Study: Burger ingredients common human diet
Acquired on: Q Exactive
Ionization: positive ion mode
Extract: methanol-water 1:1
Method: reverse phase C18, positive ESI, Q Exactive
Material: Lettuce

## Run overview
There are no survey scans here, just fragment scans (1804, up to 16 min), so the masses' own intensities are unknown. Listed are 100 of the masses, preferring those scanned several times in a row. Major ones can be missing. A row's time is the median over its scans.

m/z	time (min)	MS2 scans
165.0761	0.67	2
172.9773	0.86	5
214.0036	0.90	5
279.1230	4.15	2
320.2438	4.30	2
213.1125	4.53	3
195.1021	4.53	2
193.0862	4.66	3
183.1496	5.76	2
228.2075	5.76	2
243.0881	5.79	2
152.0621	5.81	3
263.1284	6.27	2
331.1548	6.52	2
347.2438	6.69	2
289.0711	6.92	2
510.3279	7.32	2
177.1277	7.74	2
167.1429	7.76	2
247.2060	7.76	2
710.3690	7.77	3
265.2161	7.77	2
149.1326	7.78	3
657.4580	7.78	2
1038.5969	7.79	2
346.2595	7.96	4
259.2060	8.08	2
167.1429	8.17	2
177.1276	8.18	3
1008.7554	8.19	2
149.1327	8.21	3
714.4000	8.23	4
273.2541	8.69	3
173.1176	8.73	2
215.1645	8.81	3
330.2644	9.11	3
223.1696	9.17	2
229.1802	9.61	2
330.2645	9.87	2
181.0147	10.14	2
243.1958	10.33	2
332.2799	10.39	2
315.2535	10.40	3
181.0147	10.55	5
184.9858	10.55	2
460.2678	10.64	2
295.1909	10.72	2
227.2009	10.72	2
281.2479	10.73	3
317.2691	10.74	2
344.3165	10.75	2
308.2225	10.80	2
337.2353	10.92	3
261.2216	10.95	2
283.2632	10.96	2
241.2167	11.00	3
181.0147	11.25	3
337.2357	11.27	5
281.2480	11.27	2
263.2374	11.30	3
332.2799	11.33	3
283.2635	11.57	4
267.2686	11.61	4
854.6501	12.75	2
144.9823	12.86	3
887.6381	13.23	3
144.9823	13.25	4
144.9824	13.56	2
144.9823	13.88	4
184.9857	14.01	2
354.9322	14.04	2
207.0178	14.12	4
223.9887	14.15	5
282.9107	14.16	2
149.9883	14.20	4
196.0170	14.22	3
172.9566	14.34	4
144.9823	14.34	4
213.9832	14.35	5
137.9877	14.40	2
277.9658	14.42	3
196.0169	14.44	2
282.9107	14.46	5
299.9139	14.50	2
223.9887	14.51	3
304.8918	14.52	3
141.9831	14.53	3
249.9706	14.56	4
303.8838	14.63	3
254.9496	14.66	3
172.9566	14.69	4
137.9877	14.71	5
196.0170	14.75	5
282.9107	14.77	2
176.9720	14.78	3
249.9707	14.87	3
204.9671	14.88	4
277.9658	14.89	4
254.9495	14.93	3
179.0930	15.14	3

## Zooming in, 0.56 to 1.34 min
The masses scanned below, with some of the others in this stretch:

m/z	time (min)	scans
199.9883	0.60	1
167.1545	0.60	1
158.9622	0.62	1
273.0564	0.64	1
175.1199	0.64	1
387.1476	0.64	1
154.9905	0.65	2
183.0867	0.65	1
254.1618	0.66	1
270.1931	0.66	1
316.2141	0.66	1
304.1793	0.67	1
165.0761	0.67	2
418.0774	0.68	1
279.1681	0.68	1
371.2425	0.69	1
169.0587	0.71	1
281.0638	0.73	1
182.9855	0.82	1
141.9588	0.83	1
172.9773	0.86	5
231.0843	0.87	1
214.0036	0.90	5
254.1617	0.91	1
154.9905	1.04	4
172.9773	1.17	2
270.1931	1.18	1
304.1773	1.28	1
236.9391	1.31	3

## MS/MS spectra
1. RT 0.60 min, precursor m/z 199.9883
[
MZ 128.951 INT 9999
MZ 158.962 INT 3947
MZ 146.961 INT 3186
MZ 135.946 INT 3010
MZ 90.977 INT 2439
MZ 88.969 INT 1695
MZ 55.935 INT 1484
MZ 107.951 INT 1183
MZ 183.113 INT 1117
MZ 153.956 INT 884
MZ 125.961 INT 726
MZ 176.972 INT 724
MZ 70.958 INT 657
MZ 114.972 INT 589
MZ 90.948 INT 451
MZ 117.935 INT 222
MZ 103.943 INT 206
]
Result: Reads as inorganic or metal-containing ion.

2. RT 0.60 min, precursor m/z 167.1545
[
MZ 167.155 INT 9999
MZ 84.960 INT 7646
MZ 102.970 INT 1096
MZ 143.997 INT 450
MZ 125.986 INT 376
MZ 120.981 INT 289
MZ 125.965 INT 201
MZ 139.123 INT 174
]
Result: Tentative composition C10H19N2+. The call may need more than this one scan.

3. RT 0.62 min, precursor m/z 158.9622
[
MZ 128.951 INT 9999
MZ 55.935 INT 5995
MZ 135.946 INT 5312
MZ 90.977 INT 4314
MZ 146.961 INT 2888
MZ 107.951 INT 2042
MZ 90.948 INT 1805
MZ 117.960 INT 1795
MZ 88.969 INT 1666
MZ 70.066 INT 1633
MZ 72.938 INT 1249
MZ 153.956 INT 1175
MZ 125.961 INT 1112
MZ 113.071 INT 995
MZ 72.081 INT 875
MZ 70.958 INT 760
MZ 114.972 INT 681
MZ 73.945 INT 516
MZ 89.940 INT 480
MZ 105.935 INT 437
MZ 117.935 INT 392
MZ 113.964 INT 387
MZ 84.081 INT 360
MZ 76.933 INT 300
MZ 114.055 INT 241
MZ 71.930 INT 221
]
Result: Reads as salt cluster ion.

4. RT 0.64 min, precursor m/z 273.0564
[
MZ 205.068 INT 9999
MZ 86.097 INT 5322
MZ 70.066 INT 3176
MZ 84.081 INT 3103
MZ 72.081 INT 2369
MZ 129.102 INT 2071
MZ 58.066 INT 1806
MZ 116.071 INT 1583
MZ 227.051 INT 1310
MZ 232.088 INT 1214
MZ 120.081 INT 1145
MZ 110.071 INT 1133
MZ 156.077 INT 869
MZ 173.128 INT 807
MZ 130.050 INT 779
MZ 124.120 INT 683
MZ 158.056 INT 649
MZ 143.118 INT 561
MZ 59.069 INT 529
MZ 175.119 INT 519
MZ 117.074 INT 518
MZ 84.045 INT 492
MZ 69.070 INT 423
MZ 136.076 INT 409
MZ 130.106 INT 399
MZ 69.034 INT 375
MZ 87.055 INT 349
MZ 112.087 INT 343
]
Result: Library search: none. No formula scored well. Neutral losses: CH2O2 to 227.051. Fragments with one fitting formula: 72.081 C4H10N+, 70.066 C4H8N+, 58.066 C3H8N+. Often a marker: 70.066 (proline immonium); isomers are possible.

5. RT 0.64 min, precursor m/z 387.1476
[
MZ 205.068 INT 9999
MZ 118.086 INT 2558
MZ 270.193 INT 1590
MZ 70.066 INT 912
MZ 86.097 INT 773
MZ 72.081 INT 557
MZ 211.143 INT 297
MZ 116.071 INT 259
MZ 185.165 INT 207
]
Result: [2M+Na]+ of C6H14O6; probably Mannitol, OCC(O)C(O)C(O)C(O)CO or a near isomer. Another ion of the same compound would help confirm this.
Annotated peaks:
205.068 C6H14NaO6+

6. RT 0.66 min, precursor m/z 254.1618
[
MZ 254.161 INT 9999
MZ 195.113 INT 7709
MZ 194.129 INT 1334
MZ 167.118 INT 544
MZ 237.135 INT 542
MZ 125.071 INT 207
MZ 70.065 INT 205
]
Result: [M+H]+ of C11H19N5O2; a weak lead is Verpacamide A, NC(N)=NCCCC1NC(=O)C2CCCN2C1=O or something close to it.
Annotated peaks:
167.118 C9H15N2O+
194.129 C10H16N3O+
195.113 C10H15N2O2+
237.135 C11H17N4O2+
254.161 precursor

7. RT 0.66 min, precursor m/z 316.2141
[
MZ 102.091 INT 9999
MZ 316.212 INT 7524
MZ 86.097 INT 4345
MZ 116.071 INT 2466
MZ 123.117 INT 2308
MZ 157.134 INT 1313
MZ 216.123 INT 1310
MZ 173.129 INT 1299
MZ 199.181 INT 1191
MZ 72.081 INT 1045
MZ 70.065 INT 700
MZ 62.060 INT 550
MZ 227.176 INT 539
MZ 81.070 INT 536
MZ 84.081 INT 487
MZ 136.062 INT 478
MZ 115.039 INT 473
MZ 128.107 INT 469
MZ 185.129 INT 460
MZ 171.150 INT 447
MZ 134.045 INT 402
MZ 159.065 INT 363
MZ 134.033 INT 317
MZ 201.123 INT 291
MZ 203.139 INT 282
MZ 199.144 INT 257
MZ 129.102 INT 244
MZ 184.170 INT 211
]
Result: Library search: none. No formula scored well. Fragments with one fitting formula: 157.134 C8H17N2O+, 123.117 C9H15+, 116.071 C5H10NO2+, 102.091 C5H12NO+, 86.097 C5H12N+, 81.070 C6H9+, 72.081 C4H10N+, 70.065 C4H8N+, 62.060 C2H8NO+. Often a marker: 86.097 (leucine or isoleucine immonium); isomers are possible.

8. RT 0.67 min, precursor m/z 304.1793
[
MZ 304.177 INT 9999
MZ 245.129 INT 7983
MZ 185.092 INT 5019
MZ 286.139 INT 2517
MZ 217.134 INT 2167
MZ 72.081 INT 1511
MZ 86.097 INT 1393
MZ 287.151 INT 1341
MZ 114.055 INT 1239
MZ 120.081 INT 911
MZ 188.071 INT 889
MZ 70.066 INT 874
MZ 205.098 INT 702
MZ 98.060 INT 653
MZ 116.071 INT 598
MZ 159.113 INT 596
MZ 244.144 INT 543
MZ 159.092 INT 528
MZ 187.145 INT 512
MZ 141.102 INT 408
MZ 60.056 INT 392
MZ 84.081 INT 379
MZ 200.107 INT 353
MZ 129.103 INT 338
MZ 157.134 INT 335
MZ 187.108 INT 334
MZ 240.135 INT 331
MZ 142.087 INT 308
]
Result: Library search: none. No formula scored well. Fragments with one fitting formula: 159.113 C7H15N2O2+, 159.092 C10H11N2+, 141.102 C7H13N2O+, 120.081 C8H10N+, 116.071 C5H10NO2+, 114.055 C5H8NO2+, 98.060 C5H8NO+, 86.097 C5H12N+, 72.081 C4H10N+, 70.066 C4H8N+. Often a marker: 86.097 (leucine or isoleucine immonium); isomers are possible.

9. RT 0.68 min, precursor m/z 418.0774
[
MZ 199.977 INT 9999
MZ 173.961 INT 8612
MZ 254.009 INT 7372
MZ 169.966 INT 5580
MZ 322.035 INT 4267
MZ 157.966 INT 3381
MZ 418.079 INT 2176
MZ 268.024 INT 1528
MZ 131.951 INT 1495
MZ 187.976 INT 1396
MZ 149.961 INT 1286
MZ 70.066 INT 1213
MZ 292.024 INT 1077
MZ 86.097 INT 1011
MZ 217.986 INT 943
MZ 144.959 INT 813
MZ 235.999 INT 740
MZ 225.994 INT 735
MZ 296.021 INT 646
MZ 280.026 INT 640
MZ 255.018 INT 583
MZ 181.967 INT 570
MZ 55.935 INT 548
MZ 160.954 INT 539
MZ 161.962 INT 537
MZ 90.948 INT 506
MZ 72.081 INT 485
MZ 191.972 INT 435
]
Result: Reads as inorganic or metal-containing ion.

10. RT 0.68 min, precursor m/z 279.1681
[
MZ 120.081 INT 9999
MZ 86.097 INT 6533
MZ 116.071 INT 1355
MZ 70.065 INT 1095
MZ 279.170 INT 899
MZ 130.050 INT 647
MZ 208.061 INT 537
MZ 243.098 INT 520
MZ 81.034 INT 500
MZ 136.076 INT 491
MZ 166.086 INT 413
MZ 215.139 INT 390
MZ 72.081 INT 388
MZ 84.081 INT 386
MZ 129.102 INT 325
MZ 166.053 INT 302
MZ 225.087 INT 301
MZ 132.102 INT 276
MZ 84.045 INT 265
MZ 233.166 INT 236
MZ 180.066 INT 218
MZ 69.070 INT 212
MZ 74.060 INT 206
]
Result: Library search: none. No formula scored well. Fragments with one fitting formula: 130.050 C5H8NO3+, 116.071 C5H10NO2+, 86.097 C5H12N+, 81.034 C5H5O+, 70.065 C4H8N+. Often a marker: 86.097 (leucine or isoleucine immonium); isomers are possible.

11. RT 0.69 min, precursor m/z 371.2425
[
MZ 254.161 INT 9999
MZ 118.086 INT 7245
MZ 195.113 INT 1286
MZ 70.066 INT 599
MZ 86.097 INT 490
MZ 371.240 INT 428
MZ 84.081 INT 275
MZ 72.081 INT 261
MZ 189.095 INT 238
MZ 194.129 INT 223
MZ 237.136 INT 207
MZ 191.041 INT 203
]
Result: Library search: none. No formula scored well. Fragments with one fitting formula: 118.086 C5H12NO2+, 70.066 C4H8N+.

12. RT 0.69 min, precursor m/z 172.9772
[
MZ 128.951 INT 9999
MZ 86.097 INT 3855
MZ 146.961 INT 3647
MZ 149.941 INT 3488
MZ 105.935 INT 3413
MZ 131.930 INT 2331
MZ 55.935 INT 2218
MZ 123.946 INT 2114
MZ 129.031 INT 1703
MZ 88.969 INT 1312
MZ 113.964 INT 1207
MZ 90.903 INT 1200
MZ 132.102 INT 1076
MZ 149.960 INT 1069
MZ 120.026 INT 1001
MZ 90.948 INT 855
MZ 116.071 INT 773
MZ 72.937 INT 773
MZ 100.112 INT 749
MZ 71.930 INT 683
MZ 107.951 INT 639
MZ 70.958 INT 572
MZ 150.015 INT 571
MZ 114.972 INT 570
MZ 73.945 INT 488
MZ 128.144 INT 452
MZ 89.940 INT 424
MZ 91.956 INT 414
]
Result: Reads as inorganic or metal-containing ion.

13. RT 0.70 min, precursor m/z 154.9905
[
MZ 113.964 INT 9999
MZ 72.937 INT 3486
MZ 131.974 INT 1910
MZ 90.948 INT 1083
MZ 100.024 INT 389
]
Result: Reads as inorganic or metal-containing ion.

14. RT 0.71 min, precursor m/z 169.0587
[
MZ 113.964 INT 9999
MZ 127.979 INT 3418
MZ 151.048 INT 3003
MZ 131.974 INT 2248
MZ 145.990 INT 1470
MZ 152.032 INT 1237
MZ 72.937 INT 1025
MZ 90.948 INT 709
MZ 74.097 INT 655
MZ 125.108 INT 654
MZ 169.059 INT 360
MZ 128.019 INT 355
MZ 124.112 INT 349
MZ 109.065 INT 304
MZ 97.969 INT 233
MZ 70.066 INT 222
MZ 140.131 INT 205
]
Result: Tentative composition C5H10N2NaO3+. A better scan would help confirm this. Some main peaks are unassigned, so the spectrum may be mixed.

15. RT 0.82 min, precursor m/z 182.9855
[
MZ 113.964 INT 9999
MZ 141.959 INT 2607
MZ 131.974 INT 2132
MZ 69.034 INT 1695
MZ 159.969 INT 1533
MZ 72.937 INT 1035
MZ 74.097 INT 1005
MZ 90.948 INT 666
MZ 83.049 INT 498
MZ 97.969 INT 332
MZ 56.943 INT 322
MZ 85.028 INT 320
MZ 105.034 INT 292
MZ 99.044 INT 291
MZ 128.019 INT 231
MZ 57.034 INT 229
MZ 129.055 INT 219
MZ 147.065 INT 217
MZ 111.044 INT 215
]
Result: Reads as inorganic or metal-containing ion.

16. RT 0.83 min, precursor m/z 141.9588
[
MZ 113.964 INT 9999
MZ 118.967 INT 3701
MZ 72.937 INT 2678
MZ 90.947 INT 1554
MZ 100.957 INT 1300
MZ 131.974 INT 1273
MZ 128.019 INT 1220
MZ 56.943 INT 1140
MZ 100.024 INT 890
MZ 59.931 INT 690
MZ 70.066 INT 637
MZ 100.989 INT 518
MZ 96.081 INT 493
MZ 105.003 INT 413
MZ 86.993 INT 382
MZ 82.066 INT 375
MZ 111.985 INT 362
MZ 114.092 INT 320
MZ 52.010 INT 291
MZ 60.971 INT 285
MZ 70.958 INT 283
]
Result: Reads as inorganic or metal-containing ion.

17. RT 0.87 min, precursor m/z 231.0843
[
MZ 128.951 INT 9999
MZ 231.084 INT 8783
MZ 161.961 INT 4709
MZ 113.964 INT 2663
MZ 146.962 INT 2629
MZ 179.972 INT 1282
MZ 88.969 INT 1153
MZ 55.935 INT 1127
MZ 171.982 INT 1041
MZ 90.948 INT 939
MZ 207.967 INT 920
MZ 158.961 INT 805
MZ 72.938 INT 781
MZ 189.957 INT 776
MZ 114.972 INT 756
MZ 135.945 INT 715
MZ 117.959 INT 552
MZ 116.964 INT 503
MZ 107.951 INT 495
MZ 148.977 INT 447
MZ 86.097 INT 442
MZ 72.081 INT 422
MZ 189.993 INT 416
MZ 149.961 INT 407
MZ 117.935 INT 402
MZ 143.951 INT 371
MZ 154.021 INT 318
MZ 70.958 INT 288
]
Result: Reads as inorganic or metal-containing ion.

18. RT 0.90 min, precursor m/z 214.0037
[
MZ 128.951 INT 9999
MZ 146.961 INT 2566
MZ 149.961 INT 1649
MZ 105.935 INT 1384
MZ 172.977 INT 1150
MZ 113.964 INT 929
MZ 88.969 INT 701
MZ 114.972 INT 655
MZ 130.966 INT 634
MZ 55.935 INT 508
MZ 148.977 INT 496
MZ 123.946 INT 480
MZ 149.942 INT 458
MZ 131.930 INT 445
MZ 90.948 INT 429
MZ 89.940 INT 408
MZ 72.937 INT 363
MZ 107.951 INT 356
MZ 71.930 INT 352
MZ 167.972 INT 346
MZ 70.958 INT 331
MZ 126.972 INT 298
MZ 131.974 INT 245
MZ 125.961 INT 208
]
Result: Reads as inorganic or metal-containing ion.

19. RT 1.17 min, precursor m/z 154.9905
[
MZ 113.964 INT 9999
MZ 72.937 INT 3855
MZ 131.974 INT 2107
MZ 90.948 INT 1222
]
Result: Reads as inorganic or metal-containing ion.

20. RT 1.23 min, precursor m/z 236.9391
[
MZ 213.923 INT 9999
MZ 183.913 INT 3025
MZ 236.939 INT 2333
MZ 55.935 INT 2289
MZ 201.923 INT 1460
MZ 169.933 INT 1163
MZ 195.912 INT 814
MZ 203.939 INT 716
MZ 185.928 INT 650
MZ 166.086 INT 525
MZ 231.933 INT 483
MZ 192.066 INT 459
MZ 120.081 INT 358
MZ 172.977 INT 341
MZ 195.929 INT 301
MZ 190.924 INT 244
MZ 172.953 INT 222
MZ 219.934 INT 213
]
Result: Reads as inorganic or metal-containing ion.

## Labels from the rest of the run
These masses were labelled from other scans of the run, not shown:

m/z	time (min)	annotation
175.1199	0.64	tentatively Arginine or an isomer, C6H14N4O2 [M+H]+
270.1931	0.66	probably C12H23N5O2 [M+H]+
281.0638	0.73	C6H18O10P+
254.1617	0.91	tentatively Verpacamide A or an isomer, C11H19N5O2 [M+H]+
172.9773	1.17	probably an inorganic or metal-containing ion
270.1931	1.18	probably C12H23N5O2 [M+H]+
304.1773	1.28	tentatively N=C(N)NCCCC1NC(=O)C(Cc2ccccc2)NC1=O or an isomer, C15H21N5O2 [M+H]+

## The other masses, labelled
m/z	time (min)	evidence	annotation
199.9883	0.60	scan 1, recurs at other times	probably an inorganic or metal-containing ion (perhaps background, or a peak's tail)
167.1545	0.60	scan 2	tentatively C10H19N2+
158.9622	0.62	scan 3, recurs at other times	probably a salt cluster ion (perhaps background, or a peak's tail)
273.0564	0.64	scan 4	unknown
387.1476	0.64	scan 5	likely Mannitol or an isomer, C6H14O6 [2M+Na]+
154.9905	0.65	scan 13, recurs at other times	probably an inorganic or metal-containing ion (perhaps background, or a peak's tail)
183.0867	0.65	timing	probably [M+H]+ of the molecule that gives 387.1476 (likely Mannitol or an isomer)
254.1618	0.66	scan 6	tentatively Verpacamide A or an isomer, C11H19N5O2 [M+H]+
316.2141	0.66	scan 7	unknown
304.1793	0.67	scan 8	unknown
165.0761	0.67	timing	probably [M+H-H2O]+ of the molecule that gives 387.1476 (likely Mannitol or an isomer)
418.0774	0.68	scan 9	probably an inorganic or metal-containing ion
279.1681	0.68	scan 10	unknown
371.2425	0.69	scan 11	unknown
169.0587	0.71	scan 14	tentatively C5H10N2NaO3+ (the spectrum may be mixed)
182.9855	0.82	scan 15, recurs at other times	probably an inorganic or metal-containing ion (perhaps background, or a peak's tail)
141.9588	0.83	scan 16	probably an inorganic or metal-containing ion
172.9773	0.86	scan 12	probably an inorganic or metal-containing ion
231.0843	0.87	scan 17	probably an inorganic or metal-containing ion
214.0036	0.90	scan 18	probably an inorganic or metal-containing ion
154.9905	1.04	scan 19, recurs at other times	probably an inorganic or metal-containing ion (perhaps background, or a peak's tail)
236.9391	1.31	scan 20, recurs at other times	probably an inorganic or metal-containing ion (perhaps background, or a peak's tail)

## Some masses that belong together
- At 0.64 min, 3 masses probably come from one molecule, likely Mannitol or an isomer (C6H14O6): 387.1476 [2M+Na]+, 183.0867 [M+H]+ and 165.0761 [M+H-H2O]+.